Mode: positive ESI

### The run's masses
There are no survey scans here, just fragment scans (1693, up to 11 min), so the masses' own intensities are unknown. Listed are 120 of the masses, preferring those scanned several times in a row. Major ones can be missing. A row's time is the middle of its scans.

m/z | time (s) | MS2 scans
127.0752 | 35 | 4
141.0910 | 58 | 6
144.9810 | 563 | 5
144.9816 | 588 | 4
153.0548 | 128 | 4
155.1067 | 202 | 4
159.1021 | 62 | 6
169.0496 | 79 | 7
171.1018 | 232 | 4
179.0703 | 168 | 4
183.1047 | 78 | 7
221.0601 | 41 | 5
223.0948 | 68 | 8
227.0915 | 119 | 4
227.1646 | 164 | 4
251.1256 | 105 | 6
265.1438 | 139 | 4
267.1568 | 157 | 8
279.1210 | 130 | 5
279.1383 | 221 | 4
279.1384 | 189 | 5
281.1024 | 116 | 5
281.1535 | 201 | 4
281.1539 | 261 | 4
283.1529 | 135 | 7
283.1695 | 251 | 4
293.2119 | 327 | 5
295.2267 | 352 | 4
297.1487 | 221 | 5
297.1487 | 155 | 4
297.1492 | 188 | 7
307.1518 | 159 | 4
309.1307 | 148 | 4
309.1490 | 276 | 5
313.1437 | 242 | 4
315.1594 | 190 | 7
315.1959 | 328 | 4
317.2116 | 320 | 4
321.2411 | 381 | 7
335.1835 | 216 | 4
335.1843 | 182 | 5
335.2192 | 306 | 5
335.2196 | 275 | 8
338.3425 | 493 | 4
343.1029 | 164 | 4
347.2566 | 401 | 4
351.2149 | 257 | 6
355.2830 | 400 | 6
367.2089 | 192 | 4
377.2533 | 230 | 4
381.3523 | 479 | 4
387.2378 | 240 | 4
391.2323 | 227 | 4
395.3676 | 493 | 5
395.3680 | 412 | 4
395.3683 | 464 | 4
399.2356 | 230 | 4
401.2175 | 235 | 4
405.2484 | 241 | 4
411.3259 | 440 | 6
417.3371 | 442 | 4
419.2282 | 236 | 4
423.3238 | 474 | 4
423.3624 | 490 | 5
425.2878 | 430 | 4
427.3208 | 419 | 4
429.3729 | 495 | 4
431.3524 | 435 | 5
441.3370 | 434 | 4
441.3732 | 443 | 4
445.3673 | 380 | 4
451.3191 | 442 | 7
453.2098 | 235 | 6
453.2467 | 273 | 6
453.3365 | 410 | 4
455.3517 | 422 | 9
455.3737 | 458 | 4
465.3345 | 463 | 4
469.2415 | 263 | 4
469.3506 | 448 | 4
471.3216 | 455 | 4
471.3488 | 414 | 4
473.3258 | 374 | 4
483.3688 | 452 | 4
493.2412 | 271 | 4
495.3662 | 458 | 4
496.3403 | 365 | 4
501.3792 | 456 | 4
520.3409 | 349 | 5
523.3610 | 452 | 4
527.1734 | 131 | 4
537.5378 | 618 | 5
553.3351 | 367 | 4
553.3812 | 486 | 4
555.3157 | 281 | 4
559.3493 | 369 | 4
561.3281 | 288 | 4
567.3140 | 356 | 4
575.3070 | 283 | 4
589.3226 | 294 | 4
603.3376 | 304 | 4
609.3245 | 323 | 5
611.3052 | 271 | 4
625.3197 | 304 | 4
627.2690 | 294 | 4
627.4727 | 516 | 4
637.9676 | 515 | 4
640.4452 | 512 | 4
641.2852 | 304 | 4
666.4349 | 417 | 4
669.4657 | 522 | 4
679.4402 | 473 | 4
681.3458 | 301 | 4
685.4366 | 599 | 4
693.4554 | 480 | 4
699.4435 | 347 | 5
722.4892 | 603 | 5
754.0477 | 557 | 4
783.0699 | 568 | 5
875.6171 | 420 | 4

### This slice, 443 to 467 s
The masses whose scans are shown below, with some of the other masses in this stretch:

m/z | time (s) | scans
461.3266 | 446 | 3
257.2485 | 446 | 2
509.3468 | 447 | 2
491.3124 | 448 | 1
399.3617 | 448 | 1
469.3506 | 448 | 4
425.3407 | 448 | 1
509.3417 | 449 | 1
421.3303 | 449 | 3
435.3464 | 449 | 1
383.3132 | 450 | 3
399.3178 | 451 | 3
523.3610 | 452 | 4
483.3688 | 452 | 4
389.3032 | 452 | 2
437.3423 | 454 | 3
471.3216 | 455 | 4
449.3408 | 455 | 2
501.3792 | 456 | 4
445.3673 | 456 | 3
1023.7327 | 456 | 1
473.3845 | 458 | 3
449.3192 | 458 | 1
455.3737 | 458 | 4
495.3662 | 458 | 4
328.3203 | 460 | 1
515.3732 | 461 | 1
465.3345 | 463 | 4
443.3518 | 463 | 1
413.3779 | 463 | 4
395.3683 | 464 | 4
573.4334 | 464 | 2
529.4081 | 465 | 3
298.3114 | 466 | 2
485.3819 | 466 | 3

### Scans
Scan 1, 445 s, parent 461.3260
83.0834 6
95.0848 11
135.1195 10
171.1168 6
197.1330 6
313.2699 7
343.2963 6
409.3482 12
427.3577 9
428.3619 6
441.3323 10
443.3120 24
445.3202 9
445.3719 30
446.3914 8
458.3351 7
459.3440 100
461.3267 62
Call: Best ion formula, uncertain: C28H45O5+.

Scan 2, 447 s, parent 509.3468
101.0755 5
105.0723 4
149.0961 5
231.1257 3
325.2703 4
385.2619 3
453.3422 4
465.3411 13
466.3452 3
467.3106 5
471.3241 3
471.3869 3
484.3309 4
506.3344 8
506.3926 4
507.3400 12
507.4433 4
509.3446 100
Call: By mass alone: 149.0961 C10H13O+.

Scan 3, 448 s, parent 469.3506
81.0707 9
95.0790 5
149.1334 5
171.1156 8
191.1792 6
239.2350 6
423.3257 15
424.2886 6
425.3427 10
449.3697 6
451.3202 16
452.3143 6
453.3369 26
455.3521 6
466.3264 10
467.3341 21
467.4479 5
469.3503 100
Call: No confident match or formula.

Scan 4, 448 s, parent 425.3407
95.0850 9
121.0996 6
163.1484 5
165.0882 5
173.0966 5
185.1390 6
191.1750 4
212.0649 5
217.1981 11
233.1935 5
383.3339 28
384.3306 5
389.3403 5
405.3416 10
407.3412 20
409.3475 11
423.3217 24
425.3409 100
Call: Best ion formula, uncertain: C29H45O2+.

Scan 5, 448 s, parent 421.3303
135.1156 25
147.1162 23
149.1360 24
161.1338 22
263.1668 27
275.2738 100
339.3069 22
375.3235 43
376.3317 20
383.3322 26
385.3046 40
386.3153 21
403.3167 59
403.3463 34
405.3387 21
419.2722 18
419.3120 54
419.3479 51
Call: Best ion formula, uncertain: C26H45O4+.

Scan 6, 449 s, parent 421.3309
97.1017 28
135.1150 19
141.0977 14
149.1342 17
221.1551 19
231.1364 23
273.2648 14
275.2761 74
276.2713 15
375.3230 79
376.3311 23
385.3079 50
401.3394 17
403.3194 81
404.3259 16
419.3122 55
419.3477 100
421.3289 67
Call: Best ion formula, uncertain: C26H45O4+.

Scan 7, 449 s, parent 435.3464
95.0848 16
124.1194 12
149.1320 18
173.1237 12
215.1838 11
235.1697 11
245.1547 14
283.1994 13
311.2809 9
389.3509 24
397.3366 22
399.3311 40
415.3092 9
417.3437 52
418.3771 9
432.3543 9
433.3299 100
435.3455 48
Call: Ion formula C27H47O4+; adduct and structure open.

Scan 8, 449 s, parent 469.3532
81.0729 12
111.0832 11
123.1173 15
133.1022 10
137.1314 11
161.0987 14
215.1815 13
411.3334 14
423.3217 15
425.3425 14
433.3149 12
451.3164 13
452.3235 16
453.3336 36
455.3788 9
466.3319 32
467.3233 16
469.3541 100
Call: By mass alone: 123.1173 C9H15+.

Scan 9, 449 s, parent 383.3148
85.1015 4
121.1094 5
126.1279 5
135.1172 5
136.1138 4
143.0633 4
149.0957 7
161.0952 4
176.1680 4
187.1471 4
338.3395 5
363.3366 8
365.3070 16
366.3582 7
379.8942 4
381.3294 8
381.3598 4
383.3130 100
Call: By mass alone: 149.0957 C10H13O+, 135.1172 C10H15+, 126.1279 C8H16N+, 85.1015 C6H13+.

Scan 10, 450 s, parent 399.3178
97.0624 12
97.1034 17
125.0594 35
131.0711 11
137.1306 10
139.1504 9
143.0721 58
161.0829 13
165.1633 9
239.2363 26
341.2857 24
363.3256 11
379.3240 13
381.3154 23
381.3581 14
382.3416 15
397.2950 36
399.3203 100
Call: By mass alone: 165.1633 C12H21+, 125.0594 C7H9O2+.

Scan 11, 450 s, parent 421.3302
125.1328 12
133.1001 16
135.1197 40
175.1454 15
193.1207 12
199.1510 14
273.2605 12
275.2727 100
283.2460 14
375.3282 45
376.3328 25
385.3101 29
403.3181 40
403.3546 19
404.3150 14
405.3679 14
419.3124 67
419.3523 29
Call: Ion formula C26H45O4+; adduct and structure open.

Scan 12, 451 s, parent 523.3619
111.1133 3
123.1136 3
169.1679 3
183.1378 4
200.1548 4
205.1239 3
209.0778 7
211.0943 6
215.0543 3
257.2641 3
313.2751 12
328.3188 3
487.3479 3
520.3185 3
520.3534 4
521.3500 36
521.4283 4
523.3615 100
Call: Best ion formula, uncertain: C28H52NaO7+. A better scan would help confirm this.

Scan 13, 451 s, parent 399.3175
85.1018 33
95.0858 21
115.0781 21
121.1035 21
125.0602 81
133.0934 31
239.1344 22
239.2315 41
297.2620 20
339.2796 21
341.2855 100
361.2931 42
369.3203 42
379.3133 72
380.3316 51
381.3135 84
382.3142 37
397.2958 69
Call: By mass alone: 125.0602 C7H9O2+, 95.0858 C7H11+, 85.1018 C6H13+.

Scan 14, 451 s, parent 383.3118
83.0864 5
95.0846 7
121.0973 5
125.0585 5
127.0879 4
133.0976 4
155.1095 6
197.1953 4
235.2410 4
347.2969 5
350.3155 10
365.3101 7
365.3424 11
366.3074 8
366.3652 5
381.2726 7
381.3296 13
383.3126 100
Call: By mass alone: 121.0973 C4H13N2O2+, 95.0846 C7H11+.

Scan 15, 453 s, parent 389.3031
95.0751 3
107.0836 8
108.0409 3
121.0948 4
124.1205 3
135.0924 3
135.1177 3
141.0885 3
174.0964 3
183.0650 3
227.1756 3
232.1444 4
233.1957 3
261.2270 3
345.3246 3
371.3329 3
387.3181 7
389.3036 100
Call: Best ion formula, uncertain: C23H42NaO3+. Another ion of the same compound would help confirm this.

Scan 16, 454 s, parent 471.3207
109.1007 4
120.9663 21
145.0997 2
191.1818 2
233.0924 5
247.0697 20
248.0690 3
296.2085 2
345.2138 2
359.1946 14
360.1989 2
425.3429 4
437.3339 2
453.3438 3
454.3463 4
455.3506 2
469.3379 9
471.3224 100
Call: Ion formula C24H49NaO5P+; adduct and structure open.

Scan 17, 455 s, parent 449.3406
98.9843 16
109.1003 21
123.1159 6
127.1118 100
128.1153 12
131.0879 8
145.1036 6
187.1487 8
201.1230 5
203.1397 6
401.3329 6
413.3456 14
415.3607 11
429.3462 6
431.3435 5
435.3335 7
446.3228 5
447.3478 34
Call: Best ion formula, uncertain: C24H50O5P+. Another ion of the same compound would help confirm this.
Peak formulas, by exact mass: 187.1487 C14H19+; 127.1118 C8H15O+; 123.1159 C9H15+; 109.1003 C8H13+; 98.9843 H4O4P+

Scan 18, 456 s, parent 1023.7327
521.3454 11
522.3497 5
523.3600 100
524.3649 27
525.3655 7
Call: Best ion formula, uncertain: C56H104NaO14+. Some main peaks are unassigned, so the spectrum may be mixed.

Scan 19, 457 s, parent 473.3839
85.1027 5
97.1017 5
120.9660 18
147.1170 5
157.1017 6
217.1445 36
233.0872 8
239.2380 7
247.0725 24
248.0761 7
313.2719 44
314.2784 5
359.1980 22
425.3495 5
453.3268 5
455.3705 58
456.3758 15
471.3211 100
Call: Ion formula C27H53O6+; adduct and structure open. A better scan would help confirm this.

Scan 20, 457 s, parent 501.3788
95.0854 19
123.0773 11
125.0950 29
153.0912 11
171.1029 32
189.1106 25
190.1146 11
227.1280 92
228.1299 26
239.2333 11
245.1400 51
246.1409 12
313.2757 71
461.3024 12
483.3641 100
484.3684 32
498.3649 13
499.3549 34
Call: Ion formula C28H53O7+; adduct and structure open. A better scan would help confirm this.

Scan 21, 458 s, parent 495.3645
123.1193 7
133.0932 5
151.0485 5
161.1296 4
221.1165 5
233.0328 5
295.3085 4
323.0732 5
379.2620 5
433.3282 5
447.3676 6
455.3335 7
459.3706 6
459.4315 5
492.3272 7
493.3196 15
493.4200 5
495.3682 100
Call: Not annotated.

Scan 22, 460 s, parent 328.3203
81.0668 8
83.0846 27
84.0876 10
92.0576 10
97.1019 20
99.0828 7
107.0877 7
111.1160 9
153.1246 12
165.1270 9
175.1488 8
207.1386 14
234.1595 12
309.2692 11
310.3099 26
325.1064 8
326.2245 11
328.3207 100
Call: Ion formula C20H42NO2+; adduct and structure open.

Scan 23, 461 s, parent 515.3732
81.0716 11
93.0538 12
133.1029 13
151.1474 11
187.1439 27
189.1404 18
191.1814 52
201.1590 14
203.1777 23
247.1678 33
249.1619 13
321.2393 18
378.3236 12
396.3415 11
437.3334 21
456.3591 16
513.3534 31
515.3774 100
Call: By mass alone: 151.1474 C11H19+, 93.0538 C3H9O3+.

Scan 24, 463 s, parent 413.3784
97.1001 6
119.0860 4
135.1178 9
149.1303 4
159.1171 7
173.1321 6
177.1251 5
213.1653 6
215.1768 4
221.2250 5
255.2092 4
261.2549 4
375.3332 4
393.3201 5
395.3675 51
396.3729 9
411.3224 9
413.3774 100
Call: Ion formula C29H49O+; adduct and structure open. Class: Steroids and steroid derivatives.
Chance of each structure for C29H48O [M+H]+: 24-Methylenelophenol, C=C(CCC(C)C1CCC2C3=CCC4C(C)C(O)CCC4(C)C3CCC21C)C(C)C: 0.20; CC(C)CCCC(C)C1CCC2C3=CC=C4C(C)(C)C(O)CCC4(C)C3CCC21C: 0.12; CC(C)CCCC(C)C1CCC2C3=CC=C4CCC(O)CCC4(C)C(CCC21C)C3: 0.04; none of these: 0.64
Peak formulas, by exact mass: 413.3774 C29H49O+ precursor; 395.3675 C29H47+ (H2O lost); 255.2092 C19H27+ (C10H22O lost); 221.2250 C16H29+ (C13H20O lost); 173.1321 C13H17+; 159.1171 C12H15+; 119.0860 C9H11+; 97.1001 C7H13+

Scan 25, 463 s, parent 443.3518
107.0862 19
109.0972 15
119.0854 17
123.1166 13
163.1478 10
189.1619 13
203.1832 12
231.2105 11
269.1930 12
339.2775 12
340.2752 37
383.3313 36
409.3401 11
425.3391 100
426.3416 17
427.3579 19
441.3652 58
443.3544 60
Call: Precursor loses C2H4O2 to 383.3313. By mass alone: 163.1478 C12H19+, 123.1166 C9H15+, 119.0854 C9H11+.

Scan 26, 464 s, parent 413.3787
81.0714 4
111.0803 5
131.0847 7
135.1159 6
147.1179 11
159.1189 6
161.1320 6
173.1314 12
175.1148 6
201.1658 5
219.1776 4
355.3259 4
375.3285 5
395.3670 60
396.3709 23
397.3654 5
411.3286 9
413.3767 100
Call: Ion formula C29H49O+; adduct and structure open.
Chance of each structure for C29H48O [M+H]+: 24-Methylenelophenol, C=C(CCC(C)C1CCC2C3=CCC4C(C)C(O)CCC4(C)C3CCC21C)C(C)C: 0.16; CCC(CCC(C)C1CCC2C3CC=C4CCCC(O)C4(C)C3CCC12C)=C(C)C: 0.06; none of these: 0.78
Peak formulas, by exact mass: 413.3767 C29H49O+ precursor; 395.3670 C29H47+ (H2O lost); 173.1314 C13H17+; 161.1320 C12H17+; 135.1159 C10H15+; 131.0847 C10H11+; 111.0803 C7H11O+

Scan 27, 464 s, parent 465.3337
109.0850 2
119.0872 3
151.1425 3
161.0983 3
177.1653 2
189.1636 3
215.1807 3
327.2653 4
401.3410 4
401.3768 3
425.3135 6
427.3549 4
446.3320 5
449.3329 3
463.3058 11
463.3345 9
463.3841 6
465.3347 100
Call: Ion formula C29H46NaO3+; adduct and structure open. Another ion of the same compound would help confirm this.

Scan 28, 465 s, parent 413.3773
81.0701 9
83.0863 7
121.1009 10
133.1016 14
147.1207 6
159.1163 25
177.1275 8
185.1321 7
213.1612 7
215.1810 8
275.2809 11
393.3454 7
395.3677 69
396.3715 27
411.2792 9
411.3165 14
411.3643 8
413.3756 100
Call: Ion formula C29H49O+; adduct and structure open.
Peak formulas, by exact mass: 413.3756 C29H49O+ precursor; 395.3677 C29H47+ (H2O lost); 185.1321 C14H17+; 177.1275 C12H17O+; 159.1163 C12H15+; 133.1016 C10H13+; 121.1009 C9H13+; 83.0863 C6H11+; 81.0701 C6H9+

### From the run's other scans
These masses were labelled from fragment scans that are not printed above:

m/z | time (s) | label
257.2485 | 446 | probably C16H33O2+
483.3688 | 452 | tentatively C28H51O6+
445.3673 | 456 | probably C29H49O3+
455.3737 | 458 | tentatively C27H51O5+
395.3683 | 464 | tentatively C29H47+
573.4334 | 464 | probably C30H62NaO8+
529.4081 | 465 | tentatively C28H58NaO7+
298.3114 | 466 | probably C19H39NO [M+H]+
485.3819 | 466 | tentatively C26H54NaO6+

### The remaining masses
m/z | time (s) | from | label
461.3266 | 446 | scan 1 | tentatively C28H45O5+
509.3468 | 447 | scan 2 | unlabelled
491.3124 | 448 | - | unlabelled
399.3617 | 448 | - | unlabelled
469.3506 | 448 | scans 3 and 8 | unlabelled
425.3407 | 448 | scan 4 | tentatively C29H45O2+
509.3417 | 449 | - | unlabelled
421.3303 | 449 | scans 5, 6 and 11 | tentatively C26H45O4+
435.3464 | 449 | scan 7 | probably C27H47O4+
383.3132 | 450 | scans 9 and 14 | unlabelled
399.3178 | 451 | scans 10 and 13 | unlabelled
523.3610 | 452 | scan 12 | tentatively C28H52NaO7+
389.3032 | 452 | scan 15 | tentatively C23H42NaO3+
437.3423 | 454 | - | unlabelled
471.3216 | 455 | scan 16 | probably C24H49NaO5P+
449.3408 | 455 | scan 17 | tentatively C24H50O5P+
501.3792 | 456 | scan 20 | probably C28H53O7+
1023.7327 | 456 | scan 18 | tentatively C56H104NaO14+ (the spectrum may be mixed)
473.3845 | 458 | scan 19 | probably C27H53O6+
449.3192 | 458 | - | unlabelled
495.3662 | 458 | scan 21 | unlabelled
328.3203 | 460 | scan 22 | probably C20H42NO2+
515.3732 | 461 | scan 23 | unlabelled
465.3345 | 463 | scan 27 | probably C29H46NaO3+
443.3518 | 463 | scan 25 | unlabelled
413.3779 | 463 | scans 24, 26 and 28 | C29H49O+